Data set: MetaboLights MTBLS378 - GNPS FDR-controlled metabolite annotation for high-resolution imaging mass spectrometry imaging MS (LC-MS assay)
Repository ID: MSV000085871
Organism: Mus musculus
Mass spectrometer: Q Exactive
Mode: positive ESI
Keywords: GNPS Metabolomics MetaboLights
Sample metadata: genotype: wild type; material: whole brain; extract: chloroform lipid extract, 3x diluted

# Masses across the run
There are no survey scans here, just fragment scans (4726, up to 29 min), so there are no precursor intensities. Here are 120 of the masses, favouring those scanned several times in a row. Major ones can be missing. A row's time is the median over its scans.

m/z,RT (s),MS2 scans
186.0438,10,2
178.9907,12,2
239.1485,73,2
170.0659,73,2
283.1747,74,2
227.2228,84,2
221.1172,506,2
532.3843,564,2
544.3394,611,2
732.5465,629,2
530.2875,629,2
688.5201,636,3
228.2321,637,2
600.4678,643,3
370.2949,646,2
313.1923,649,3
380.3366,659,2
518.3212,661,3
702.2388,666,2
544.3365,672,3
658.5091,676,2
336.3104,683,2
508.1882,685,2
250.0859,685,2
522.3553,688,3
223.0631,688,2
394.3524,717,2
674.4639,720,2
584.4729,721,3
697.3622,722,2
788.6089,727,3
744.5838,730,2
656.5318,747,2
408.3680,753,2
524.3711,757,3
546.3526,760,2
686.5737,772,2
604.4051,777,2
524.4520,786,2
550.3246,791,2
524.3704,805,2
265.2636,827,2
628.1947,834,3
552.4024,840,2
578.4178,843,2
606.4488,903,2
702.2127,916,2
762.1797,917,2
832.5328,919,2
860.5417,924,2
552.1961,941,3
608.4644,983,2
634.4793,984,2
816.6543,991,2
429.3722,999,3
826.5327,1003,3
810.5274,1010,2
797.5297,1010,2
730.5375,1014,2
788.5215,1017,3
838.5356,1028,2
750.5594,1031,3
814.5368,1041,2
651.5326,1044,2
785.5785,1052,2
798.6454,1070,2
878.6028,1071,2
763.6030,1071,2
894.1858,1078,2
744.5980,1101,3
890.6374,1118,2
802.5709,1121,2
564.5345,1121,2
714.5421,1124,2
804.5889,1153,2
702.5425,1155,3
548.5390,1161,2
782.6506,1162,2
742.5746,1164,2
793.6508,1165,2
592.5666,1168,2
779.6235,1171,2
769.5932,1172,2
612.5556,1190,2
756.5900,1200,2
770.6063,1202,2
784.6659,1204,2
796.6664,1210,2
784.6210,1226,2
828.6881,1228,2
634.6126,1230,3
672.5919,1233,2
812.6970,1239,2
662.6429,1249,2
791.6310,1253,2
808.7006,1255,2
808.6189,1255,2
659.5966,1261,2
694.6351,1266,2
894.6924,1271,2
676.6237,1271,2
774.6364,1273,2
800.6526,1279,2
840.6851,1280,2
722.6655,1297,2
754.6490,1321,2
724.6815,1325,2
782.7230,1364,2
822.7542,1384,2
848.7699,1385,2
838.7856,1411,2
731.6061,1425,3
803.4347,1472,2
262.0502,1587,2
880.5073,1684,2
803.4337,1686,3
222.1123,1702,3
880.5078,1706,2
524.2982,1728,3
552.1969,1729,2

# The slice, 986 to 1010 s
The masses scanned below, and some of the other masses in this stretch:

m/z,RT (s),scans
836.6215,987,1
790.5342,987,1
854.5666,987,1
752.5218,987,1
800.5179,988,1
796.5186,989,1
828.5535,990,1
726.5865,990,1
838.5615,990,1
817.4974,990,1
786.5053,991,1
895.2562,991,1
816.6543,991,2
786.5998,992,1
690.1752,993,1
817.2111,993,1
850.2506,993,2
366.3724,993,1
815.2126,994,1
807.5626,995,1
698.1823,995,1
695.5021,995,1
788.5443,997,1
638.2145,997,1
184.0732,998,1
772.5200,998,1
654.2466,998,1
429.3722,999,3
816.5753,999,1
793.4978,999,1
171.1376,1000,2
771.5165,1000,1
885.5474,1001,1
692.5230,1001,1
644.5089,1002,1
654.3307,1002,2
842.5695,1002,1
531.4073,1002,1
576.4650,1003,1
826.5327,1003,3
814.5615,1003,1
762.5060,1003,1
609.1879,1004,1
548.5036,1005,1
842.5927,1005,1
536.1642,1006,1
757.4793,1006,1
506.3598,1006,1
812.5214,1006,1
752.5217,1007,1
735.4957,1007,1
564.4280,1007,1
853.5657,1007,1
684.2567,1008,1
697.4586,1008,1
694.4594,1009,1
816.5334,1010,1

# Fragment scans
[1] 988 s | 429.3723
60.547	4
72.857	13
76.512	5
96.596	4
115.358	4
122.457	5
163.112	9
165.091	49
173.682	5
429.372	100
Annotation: Composition C29H49O2+; not identified further. Class: Prenol lipids.
Structure candidates for C29H48O2 [M+H]+, most likely first:
CC(=CCCC(C)CCCC1(C)CCc2c(C)c(O)c(C)c(C)c2O1)CCCC(C)C: 29%
C=C(C)C(CCC(C)CCCC(C)C)CCC1(C)CCc2c(C)c(O)c(C)c(C)c2O1: 4%
Cc1c(C)c2c(c(C)c1O)CCC(C)(CCCC(C)CCCC(C)CCC1CC1C)O2: 3%
not listed: 64%
Fragment ions:
163.112 C11H15O+
165.091 C10H13O2+
429.372 precursor

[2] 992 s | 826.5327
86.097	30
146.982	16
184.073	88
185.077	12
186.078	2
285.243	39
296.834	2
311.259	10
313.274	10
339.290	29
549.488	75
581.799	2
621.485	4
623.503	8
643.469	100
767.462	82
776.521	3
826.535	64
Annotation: Probably PC 38:7, C46H78NO8P, as [M+Na]+.
Fragment ions:
86.097 C5H12N+
146.982 C2H5NaO4P+
285.243 C17H33O3+
311.259 C19H35O3+
313.274 C19H37O3+
339.290 C21H39O3+
549.488 C35H65O4+
767.462 C43H69NaO8P+ (C3H9N lost)
826.535 precursor

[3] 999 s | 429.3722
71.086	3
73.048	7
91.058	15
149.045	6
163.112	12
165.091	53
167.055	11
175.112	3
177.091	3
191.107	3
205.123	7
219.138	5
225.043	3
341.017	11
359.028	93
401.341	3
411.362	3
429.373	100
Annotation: Best ion formula, uncertain: C29H49O2+.

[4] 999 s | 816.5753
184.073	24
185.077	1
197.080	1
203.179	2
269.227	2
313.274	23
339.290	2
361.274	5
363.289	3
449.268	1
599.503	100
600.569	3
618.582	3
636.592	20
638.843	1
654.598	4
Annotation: Best ion formula, uncertain: C44H83NO10P+. This ion alone may not settle the call.
Fragment ions:
313.274 C19H37O3+
361.274 C23H37O3+
599.503 C39H67O4+
636.592 C40H78NO4+ (C4H5O6P lost)

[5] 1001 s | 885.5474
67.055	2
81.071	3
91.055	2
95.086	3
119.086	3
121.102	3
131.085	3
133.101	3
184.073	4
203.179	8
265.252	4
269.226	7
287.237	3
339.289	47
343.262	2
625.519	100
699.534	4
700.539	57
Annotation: Likely formula C47H81O13P ([M+H]+, ion C47H82O13P+). Class: Glycerophospholipids.
Fragment ions:
203.179 C15H23+
269.226 C20H29+
339.289 C21H39O3+

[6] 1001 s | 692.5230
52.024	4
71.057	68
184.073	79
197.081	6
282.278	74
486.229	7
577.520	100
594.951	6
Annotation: PC 29:0, C37H74NO8P, [M+H]+; phosphatidylcholine by its class-specific fragments.
Fragment ions:
197.081 C10H13O4+
282.278 C18H36NO+

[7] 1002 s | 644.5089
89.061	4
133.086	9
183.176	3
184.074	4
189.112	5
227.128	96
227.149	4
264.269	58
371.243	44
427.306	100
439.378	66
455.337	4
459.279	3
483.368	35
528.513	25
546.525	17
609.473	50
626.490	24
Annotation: [M+H]+ of HexCer 18:1;O2/12:0, C36H69NO8 (rule-based lipid annotation).
Fragment ions:
189.112 C9H17O4+
227.128 C12H19O4+
264.269 C18H34N+
371.243 C20H35O6+
427.306 C24H43O6+
439.378 C27H51O4+
483.368 C28H51O6+ (C8H19NO2 lost)
609.473 C36H65O7+ (H2O + NH3 lost)

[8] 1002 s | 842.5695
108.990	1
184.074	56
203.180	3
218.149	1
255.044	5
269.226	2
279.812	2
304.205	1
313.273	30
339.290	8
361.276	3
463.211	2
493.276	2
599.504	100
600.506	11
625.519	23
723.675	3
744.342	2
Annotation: Best ion formula, uncertain: C49H81NO8P+.
Fragment ions:
313.273 C19H37O3+
339.290 C21H39O3+
599.504 C39H67O4+

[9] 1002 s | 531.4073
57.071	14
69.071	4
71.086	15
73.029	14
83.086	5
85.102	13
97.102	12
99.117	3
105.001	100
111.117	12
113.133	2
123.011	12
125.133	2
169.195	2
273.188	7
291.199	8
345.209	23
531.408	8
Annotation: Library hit: CCCCCCCCCCCCOC(=O)CCSCCC(=O)OCCCCCCC(O)CCCCC; C30H58O5S; [M+H]+. Chain isomers are possible. (Organic acids and derivatives / Carboxylic acids and derivatives).
Fragment ions:
71.086 C5H11+
73.029 C3H5O2+
83.086 C6H11+
85.102 C6H13+
97.102 C7H13+
99.117 C7H15+
105.001 C3H5O2S+
111.117 C8H15+
113.133 C8H17+
123.011 C3H7O3S+
125.133 C9H17+
169.195 C12H25+
273.188 C15H29O2S+
291.199 C15H31O3S+
345.209 C18H33O4S+ (C12H26O lost)
531.408 precursor

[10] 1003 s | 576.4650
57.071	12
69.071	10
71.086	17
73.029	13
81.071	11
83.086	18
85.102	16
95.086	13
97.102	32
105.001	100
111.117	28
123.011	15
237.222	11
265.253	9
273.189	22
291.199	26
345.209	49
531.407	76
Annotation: Likely formula C32H62O5S ([M+NH4]+, ion C32H66NO5S+). Class: Carboxylic acids and derivatives.
Fragment ions:
57.071 C4H9+
69.071 C5H9+
71.086 C5H11+
73.029 C3H5O2+
81.071 C6H9+
83.086 C6H11+
85.102 C6H13+
95.086 C7H11+
97.102 C7H13+
105.001 C3H5O2S+
111.117 C8H15+
123.011 C3H7O3S+
237.222 C16H29O+
265.253 C18H33O+
273.189 C15H29O2S+
291.199 C15H31O3S+
531.407 C30H59O5S+ (C2H7N lost)

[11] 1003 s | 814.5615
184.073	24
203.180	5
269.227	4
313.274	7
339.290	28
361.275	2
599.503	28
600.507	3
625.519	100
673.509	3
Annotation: phosphatidylglycerol (or its isomer BMP); PG 38:5; C44H77O10P; [M+NH4]+.
Fragment ions:
203.180 C15H23+
313.274 C19H37O3+
339.290 C21H39O3+
599.503 C39H67O4+

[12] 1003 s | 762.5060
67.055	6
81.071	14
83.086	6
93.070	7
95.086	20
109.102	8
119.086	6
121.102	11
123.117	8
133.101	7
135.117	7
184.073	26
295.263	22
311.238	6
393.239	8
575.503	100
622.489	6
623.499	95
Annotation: Likely formula C43H72NO8P ([M+H]+, ion C43H73NO8P+).
Fragment ions:
67.055 C5H7+
81.071 C6H9+
83.086 C6H11+
93.070 C7H9+
95.086 C7H11+
109.102 C8H13+
119.086 C9H11+
121.102 C9H13+
123.117 C9H15+
133.101 C10H13+
135.117 C10H15+
295.263 C19H35O2+
311.238 C22H31O+
393.239 C19H38O6P+
575.503 C37H67O4+ (C6H6NO4P lost)

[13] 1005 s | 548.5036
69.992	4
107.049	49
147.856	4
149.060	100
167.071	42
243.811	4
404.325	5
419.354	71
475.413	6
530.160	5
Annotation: [M+NH4]+ of C35H62O3; probably Irganox 1076, CCCCCCCCCCCCCCCCCCOC(=O)CCc1cc(C(C)(C)C)c(O)c(C(C)(C)C)c1 or a near isomer. Class: Fatty Acyls.
Fragment ions:
107.049 C7H7O+
149.060 C9H9O2+
167.071 C9H11O3+
419.354 C27H47O3+ (C8H19N lost)
475.413 C31H55O3+ (C4H11N lost)

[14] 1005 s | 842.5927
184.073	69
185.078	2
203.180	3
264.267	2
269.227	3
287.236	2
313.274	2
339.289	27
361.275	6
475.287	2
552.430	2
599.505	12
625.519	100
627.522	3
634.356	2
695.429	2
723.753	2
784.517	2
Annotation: A weak lead: PC 38:4;O2, C46H84NO10P, [M+H]+. A better scan would help confirm this.
Fragment ions:
339.289 C21H39O3+
361.275 C23H37O3+
599.505 C39H67O4+

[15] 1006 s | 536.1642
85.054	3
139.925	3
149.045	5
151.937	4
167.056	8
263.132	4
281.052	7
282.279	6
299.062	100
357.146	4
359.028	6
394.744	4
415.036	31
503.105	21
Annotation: Reads as siloxane background ion.

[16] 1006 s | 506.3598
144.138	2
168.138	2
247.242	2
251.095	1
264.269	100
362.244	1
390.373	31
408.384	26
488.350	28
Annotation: Probably CerP 26:1;O2, C26H52NO6P, as [M+H]+.
Fragment ions:
264.269 C18H34N+
408.384 C26H50NO2+ (H3PO4 lost)
488.350 C26H51NO5P+ (H2O lost)

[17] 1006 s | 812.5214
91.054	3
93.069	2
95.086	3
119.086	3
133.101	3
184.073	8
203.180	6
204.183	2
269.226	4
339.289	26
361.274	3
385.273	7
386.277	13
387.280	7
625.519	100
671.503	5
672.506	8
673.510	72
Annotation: Best ion formula, uncertain: C47H75NO8P+.
Fragment ions:
203.180 C15H23+
269.226 C20H29+
339.289 C21H39O3+
385.273 C25H37O3+
625.519 C41H69O4+ (C6H6NO4P lost)
671.503 C45H67O4+ (C2H8NO4P lost)

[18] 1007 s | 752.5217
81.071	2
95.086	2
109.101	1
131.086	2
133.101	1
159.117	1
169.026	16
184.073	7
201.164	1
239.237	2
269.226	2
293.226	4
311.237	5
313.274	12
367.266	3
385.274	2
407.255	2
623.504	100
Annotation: Best ion formula, uncertain: C42H75NO8P+. A better scan would help confirm this.
Fragment ions:
169.026 C4H10O5P+
311.237 C22H31O+
313.274 C19H37O3+

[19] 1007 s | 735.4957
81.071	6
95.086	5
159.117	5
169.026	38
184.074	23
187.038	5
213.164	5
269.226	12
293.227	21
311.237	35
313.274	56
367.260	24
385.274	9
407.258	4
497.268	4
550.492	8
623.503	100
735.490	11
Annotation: [M+H]+ of C42H71O8P; probably CCC=CCC=CCC=CCC=CCC=CCC=CCCC(=O)OC(COC(=O)CCCCCCCCCCCCCCC)COP(=O)(O)OC or a near isomer. Class: Glycerophospholipids.
Structure candidates for C42H71O8P [M+H]+, most likely first:
CCC=CCC=CCC=CCC=CCC=CCC=CCCC(=O)OC(COC(=O)CCCCCCCCCCCCCCC)COP(=O)(O)OC: 26%
CCC=CCC=CCC=CCC=CCC=CCC=CCCC(=O)OCC(COP(=O)(O)OC)OC(=O)CCCCCCCCCCCCCCC (in silico): 3%
not listed: 71%
Fragment ions:
81.071 C6H9+
95.086 C7H11+
159.117 C12H15+
169.026 C4H10O5P+
213.164 C16H21+
269.226 C20H29+
293.227 C22H29+
311.237 C22H31O+
313.274 C19H37O3+
367.260 C18H40O5P+
385.274 C25H37O3+
497.268 C26H42O7P+
623.503 C41H67O4+ (CH5O4P lost)
735.490 precursor

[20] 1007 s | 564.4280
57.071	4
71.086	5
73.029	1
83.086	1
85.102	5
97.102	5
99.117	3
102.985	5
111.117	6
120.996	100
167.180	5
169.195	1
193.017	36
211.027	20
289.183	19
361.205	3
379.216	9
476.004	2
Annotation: [M+NH4]+ of C30H58O6S; a weak lead is Propanoic acid, 3,3'-sulfonylbis-, didodecyl ester, CCCCCCCCCCCCOC(=O)CCS(=O)(=O)CCC(=O)OCCCCCCCCCCCC or something close to it. Class: Carboxylic acids and derivatives.
Fragment ions:
71.086 C5H11+
85.102 C6H13+
97.102 C7H13+
102.985 C3H3O2S+
111.117 C8H15+
120.996 C3H5O3S+
167.180 C12H23+
193.017 C6H9O5S+
211.027 C6H11O6S+
289.183 C15H29O3S+
379.216 C18H35O6S+ (C12H27N lost)

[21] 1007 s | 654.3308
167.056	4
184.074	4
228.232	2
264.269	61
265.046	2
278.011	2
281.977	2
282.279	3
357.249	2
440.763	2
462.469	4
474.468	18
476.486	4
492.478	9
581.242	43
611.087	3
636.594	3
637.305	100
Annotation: Best ion formula, uncertain: C33H54NO8P2+. A better scan would help confirm this.
Fragment ions:
264.269 C18H34N+
581.242 C29H43O8P2+ (C4H11N lost)
637.305 C33H51O8P2+ (NH3 lost)

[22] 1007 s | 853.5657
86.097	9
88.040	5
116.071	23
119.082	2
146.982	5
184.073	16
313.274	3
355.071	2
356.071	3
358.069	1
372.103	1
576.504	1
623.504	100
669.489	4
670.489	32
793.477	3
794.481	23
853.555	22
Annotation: Small ions: 116.071 C5H10NO2+, 88.040 C3H6NO2+, 86.097 C5H12N+.

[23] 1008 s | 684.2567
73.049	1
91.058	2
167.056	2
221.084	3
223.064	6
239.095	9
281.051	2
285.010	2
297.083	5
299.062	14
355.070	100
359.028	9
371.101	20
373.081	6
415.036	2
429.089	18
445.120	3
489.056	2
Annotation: Reads as siloxane background ion.

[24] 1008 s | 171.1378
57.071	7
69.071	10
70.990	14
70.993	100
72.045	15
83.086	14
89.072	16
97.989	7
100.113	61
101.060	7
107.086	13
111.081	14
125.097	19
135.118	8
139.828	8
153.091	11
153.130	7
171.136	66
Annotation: Mass differences fit C2H6O to 125.097. Small ions: 125.097 C8H13O+, 111.081 C7H11O+, 101.060 C5H9O2+, 100.113 C6H14N+, 83.086 C6H11+, 69.071 C5H9+.

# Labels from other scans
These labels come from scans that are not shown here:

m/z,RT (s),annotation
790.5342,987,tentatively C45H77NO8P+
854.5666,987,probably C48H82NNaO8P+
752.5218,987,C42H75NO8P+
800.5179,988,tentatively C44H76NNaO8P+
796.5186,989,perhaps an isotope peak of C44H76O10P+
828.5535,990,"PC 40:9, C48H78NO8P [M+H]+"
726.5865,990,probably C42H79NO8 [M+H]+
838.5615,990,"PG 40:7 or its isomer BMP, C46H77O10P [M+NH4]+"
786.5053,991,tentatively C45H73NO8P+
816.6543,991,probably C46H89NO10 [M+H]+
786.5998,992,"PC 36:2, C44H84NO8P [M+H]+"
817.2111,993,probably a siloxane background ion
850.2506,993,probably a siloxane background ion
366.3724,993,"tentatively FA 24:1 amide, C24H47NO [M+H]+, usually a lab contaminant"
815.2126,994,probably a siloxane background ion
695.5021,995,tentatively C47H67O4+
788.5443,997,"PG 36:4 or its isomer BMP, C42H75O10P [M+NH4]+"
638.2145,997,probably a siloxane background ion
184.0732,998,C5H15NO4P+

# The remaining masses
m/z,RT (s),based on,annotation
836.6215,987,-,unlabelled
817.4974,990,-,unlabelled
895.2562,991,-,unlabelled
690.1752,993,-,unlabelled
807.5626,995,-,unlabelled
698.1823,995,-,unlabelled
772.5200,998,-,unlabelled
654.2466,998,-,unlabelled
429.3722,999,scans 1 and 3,C29H49O2+
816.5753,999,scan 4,tentatively C44H83NO10P+
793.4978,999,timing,probably [M+Na]+ of the molecule that gives 788.5443 (PG 36:4 or its isomer BMP)
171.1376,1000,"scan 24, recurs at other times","unlabelled (perhaps background, or a peak's tail)"
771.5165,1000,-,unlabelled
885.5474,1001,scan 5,probably C47H81O13P [M+H]+
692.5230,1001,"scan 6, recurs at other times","PC 29:0, C37H74NO8P [M+H]+ (perhaps background, or a peak's tail)"
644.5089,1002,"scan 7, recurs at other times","HexCer 18:1;O2/12:0, C36H69NO8 [M+H]+ (perhaps background, or a peak's tail)"
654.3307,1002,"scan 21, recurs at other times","tentatively C33H54NO8P2+ (perhaps background, or a peak's tail)"
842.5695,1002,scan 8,tentatively C49H81NO8P+
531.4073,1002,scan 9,"putatively CCCCCCCCCCCCOC(=O)CCSCCC(=O)OCCCCCCC(O)CCCCC or an isomer, C30H58O5S [M+H]+, usually a lab contaminant"
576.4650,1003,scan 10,probably C32H62O5S [M+NH4]+
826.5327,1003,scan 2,"likely PC 38:7, C46H78NO8P [M+Na]+"
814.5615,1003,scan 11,"PG 38:5 or its isomer BMP, C44H77O10P [M+NH4]+"
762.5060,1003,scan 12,probably C43H72NO8P [M+H]+
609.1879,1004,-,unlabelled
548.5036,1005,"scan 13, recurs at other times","likely Irganox 1076 or an isomer, C35H62O3 [M+NH4]+, usually a lab contaminant (perhaps background, or a peak's tail)"
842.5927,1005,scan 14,"tentatively PC 38:4;O2, C46H84NO10P [M+H]+"
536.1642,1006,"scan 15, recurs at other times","probably a siloxane background ion (perhaps background, or a peak's tail)"
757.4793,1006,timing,probably [M+Na]+ of the molecule that gives 735.4957 (C42H71O8P)
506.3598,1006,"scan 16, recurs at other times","likely CerP 26:1;O2, C26H52NO6P [M+H]+, often an added standard (perhaps background, or a peak's tail)"
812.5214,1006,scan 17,tentatively C47H75NO8P+
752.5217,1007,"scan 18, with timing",probably [M+NH4]+ of the molecule that gives 735.4957 (C42H71O8P)
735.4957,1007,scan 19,"likely CCC=CCC=CCC=CCC=CCC=CCC=CCCC(=O)OC(COC(=O)CCCCCCCCCCCCCCC)COP(=O)(O)OC or an isomer, C42H71O8P [M+H]+"
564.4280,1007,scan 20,"tentatively Propanoic acid, 3,3'-sulfonylbis-, didodecyl ester or an isomer, C30H58O6S [M+NH4]+, usually a lab contaminant"
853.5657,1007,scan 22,unlabelled
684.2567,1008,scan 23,probably a siloxane background ion
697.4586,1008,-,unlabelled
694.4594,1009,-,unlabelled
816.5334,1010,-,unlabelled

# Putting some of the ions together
- At 997 s, 2 masses probably come from one molecule, PG 36:4 or its isomer BMP (C42H75O10P): 788.5443 [M+NH4]+ and 793.4978 [M+Na]+.
- At 1007 s, 3 masses probably come from one molecule, likely CCC=CCC=CCC=CCC=CCC=CCC=CCCC(=O)OC(COC(=O)CCCCCCCCCCCCCCC)COP(=O)(O)OC or an isomer (C42H71O8P): 735.4957 [M+H]+, 757.4793 [M+Na]+ and 752.5217 [M+NH4]+.